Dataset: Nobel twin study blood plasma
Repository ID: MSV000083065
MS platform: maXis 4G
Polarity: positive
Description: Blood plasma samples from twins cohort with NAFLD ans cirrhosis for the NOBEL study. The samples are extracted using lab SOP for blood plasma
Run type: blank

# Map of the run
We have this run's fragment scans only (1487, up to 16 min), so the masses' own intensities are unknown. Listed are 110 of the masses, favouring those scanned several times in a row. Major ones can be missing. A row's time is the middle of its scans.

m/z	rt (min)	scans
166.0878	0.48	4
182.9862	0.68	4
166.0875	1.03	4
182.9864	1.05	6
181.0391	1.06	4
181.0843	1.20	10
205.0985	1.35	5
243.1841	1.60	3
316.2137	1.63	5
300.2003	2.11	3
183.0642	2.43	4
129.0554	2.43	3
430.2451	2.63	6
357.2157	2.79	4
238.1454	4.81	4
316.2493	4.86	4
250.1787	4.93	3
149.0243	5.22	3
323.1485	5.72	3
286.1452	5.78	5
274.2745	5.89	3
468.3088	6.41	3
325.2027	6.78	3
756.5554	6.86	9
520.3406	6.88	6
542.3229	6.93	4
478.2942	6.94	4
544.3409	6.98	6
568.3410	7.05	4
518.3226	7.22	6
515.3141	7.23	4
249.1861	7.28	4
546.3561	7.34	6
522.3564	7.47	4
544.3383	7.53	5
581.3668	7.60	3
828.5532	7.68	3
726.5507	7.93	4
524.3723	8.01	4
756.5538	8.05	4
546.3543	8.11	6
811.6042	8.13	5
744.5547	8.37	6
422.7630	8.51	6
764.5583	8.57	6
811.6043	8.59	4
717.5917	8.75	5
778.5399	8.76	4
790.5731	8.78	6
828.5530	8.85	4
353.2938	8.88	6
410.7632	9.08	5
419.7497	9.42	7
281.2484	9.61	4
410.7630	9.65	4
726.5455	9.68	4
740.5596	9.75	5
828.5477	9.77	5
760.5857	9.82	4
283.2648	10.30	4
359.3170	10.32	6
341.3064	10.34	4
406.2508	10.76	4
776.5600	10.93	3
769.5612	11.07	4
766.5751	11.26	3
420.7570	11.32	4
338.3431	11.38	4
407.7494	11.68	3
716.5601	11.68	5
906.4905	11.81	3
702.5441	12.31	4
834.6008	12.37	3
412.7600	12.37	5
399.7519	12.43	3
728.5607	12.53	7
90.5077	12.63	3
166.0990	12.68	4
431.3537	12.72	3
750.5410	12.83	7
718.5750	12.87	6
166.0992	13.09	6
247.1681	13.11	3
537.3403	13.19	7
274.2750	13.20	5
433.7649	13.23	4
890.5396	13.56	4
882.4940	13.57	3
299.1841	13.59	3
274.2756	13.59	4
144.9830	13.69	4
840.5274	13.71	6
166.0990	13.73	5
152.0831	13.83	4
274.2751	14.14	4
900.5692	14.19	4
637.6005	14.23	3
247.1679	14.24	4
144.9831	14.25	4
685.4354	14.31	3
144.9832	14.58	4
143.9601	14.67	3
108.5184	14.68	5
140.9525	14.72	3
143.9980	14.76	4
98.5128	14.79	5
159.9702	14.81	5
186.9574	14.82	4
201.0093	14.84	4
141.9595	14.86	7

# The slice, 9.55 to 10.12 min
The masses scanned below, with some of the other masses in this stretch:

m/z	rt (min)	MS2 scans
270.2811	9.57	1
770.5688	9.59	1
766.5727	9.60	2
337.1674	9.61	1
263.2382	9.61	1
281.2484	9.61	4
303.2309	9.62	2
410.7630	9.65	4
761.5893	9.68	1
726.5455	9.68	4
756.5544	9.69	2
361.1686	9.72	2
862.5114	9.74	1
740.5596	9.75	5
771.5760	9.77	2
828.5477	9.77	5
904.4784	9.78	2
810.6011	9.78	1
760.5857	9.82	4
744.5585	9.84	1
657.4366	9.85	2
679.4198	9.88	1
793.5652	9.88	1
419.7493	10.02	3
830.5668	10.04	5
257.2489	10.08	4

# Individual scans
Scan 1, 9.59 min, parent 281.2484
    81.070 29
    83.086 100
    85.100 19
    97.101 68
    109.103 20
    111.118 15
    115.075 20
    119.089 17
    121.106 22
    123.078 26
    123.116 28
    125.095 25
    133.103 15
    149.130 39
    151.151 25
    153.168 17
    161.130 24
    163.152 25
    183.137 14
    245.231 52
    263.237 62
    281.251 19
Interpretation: The ion is C18H33O2+.

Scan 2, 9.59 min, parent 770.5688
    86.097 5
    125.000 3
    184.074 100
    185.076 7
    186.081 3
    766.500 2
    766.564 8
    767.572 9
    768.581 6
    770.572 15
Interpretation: Best ion formula, uncertain: C43H81NO8P+. This spectrum alone may not be enough to confirm it.
Peak assignments: 86.097 C5H12N+; 184.074 C5H15NO4P+; 770.572 C43H81NO8P+ precursor

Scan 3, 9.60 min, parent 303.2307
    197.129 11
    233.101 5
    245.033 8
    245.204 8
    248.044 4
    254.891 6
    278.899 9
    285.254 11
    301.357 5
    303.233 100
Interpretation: Best ion formula, uncertain: C20H31O2+. A better scan would help confirm this.

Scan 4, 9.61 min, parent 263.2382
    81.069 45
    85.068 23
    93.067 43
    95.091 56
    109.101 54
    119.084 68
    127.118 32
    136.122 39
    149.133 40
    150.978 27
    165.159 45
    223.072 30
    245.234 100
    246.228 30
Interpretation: Low-mass fragments fit 149.133 C11H17+, 109.101 C8H13+. No formula scored well. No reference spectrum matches.

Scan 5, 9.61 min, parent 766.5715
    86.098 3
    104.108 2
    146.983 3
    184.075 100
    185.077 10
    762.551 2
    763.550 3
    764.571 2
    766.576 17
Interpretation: Best ion formula, uncertain: C44H81NO7P+.
Peak assignments: 184.075 C12H10NO+; 766.576 C44H81NO7P+ precursor

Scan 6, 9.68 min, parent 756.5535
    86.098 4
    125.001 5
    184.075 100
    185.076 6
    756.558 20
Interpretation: phosphatidylcholine; PC 34:3; C42H78NO8P; [M+H]+.
Peak assignments: 184.075 C12H10NO+; 756.558 C42H79NO8P+ precursor

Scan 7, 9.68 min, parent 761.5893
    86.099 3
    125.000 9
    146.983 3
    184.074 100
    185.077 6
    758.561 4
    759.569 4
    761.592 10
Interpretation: The ion is C42H83NO8P+. The selected precursor is its M+1 isotope peak.

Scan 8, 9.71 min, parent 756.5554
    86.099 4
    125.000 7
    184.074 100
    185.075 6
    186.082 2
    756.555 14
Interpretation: PC 34:3, C42H78NO8P, [M+H]+; phosphatidylcholine by its class-specific fragments.
Peak assignments: 125.000 C2H6O4P+; 184.074 C5H15NO4P+; 756.555 C42H79NO8P+ precursor

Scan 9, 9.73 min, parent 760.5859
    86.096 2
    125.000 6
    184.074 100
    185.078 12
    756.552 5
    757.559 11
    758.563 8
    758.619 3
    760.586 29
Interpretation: Fragments are those of a phosphatidylcholine. Mass fits PC 34:1, C42H82NO8P, as [M+H]+.
Peak assignments: 125.000 C2H6O4P+; 184.074 C5H15NO4P+; 760.586 C42H83NO8P+ precursor

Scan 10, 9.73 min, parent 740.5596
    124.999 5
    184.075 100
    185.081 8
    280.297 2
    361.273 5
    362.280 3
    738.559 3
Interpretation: [M+H]+ of PC O-34:4, C42H78NO7P (rule-based lipid annotation).
Peak assignments: 124.999 C2H6O4P+; 184.075 C12H10NO+; 361.273 C23H37O3+

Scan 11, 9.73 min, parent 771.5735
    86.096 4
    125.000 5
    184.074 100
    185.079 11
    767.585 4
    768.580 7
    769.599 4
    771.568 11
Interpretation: Best ion formula, uncertain: C43H81NO8P+.

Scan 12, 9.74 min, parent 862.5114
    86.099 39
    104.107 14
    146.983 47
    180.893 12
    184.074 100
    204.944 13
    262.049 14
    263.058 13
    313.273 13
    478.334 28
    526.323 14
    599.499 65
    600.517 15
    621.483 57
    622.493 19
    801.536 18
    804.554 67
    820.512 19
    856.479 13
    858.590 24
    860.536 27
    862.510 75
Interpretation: Low-mass fragments fit 104.107 C5H14NO+. No formula scored well. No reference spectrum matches.

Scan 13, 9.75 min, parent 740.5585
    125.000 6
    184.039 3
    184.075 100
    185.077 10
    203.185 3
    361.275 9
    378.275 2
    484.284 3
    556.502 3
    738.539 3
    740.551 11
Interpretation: Lipid: PC O-34:4 (C42H78NO7P, [M+H]+).
Peak assignments: 125.000 C2H6O4P+; 184.075 C12H10NO+; 361.275 C23H37O3+; 740.551 C42H79NO7P+ precursor

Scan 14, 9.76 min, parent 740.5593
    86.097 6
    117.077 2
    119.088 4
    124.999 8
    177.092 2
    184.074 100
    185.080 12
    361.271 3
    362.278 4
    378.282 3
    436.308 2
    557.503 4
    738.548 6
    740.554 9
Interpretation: Lipid: PC O-34:4 (C42H78NO7P, [M+H]+).
Peak assignments: 124.999 C2H6O4P+; 184.074 C5H15NO4P+

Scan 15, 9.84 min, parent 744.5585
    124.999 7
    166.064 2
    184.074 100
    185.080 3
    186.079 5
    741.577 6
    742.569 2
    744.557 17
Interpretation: Likely formula C41H78NO8P ([M+H]+, ion C41H79NO8P+). A better scan would help confirm this.
Peak assignments: 124.999 C2H6O4P+; 184.074 C5H15NO4P+; 744.557 C41H79NO8P+ precursor

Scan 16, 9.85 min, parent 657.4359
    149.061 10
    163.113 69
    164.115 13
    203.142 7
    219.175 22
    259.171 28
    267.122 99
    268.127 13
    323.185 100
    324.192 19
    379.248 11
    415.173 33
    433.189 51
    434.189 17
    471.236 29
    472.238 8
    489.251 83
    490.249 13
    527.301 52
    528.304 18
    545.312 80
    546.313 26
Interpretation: Tentatively CC(C)(C)c1cc(CCC(=O)OCC(CO)(CO)COC(=O)CCc2cc(C(C)(C)C)c(O)c(C(C)(C)C)c2)cc(C(C)(C)C)c1O (C39H60O8, [M+H]+).
Peak assignments: 149.061 C9H9O2+; 203.142 C14H19O+; 219.175 C15H23O+; 267.122 C14H19O5+; 323.185 C18H27O5+; 324.192 C18H28O5+•; 379.248 C22H35O5+; 415.173 C23H27O7+; 471.236 C27H35O7+; 527.301 C31H43O7+; 545.312 C31H45O8+
Structure candidates for C39H60O8 [M+H]+, most likely first: CC(C)(C)c1cc(CCC(=O)OCC(CO)(CO)COC(=O)CCc2cc(C(C)(C)C)c(O)c(C(C)(C)C)c2)cc(C(C)(C)C)c1O: 0.59; CC(C)(C)c1cc(CCC(=O)OCC(C)(COC(=O)CCc2cc(C(C)(C)C)c(O)c(C(C)(C)C)c2)C(O)O)cc(C(C)(C)C)c1O: 0.04; none of these: 0.37

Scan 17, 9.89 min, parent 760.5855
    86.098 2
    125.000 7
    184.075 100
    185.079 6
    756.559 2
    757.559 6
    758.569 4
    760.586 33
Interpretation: phosphatidylcholine; PC 34:1; C42H82NO8P; [M+H]+.
Peak assignments: 125.000 C2H6O4P+; 760.586 C42H83NO8P+ precursor

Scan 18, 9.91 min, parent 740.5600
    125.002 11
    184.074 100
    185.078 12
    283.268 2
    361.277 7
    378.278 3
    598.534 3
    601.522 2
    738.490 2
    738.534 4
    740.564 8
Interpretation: Lipid: PC O-34:4 (C42H78NO7P, [M+H]+).
Peak assignments: 184.074 C5H15NO4P+; 740.564 C42H79NO7P+ precursor

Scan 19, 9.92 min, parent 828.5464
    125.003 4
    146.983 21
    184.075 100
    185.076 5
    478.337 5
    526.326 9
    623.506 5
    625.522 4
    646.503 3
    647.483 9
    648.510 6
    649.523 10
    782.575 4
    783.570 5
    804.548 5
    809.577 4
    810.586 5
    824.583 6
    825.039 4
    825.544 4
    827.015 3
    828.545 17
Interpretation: Best ion formula, uncertain: C46H80NNaO8P+. A better scan would help confirm this.
Peak assignments: 146.983 C2H5NaO4P+; 184.075 C12H10NO+; 828.545 C46H80NNaO8P+ precursor

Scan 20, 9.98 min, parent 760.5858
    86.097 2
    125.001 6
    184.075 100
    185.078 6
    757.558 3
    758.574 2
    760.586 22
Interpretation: Lipid: PC 34:1 (C42H82NO8P, [M+H]+). Only the total of carbons and double bonds is known.
Peak assignments: 184.075 C12H10NO+; 760.586 C42H83NO8P+ precursor

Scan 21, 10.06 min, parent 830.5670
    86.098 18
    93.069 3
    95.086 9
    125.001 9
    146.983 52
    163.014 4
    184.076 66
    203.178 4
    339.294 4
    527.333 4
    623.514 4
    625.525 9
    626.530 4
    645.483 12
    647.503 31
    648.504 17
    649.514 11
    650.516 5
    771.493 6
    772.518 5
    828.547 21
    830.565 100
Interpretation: The ion is C46H82NNaO8P+.
Peak assignments: 93.069 C7H9+; 95.086 C7H11+; 146.983 C2H5NaO4P+; 163.014 C3H9NaO4P+; 184.076 C12H10NO+; 203.178 C15H23+; 771.493 C43H73NaO8P+ (C3H9N lost); 830.565 C46H82NNaO8P+ precursor

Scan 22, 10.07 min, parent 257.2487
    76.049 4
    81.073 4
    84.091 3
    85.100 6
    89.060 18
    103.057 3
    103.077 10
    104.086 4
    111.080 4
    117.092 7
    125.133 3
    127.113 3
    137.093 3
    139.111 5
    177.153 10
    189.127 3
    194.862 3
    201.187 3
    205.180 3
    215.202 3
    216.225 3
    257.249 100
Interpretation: Best ion formula, uncertain: C16H33O2+.

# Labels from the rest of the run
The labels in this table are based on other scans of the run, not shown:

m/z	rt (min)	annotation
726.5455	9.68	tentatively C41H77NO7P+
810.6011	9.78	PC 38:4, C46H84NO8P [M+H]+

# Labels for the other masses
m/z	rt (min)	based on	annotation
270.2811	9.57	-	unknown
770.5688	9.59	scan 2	tentatively C43H81NO8P+
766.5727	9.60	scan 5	tentatively C44H81NO7P+
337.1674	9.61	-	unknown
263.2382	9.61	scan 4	unknown
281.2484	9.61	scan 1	probably C18H33O2+
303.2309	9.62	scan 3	tentatively C20H31O2+
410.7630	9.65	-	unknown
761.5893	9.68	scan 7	perhaps an isotope peak of C42H83NO8P+
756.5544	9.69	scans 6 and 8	PC 34:3, C42H78NO8P [M+H]+
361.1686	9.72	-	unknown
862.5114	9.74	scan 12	unknown
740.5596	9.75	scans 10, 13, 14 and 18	PC O-34:4, C42H78NO7P [M+H]+
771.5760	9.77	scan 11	perhaps an isotope peak of C43H81NO8P+
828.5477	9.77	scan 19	tentatively C46H80NNaO8P+
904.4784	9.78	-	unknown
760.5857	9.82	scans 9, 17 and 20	PC 34:1, C42H82NO8P [M+H]+
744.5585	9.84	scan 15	probably C41H78NO8P [M+H]+
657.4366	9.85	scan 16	tentatively CC(C)(C)c1cc(CCC(=O)OCC(CO)(CO)COC(=O)CCc2cc(C(C)(C)C)c(O)c(C(C)(C)C)c2)cc(C(C)(C)C)c1O, C39H60O8 [M+H]+, usually a lab contaminant
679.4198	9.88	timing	probably [M+Na]+ of the molecule that gives 657.4366 (C39H60O8), usually a lab contaminant
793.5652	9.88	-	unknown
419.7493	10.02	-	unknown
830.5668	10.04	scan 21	C46H82NNaO8P+
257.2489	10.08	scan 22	tentatively C16H33O2+

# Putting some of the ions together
- At 9.85 min, 2 masses probably come from one molecule, tentatively CC(C)(C)c1cc(CCC(=O)OCC(CO)(CO)COC(=O)CCc2cc(C(C)(C)C)c(O)c(C(C)(C)C)c2)cc(C(C)(C)C)c1O (C39H60O8), usually a lab contaminant: 657.4366 [M+H]+ and 679.4198 [M+Na]+.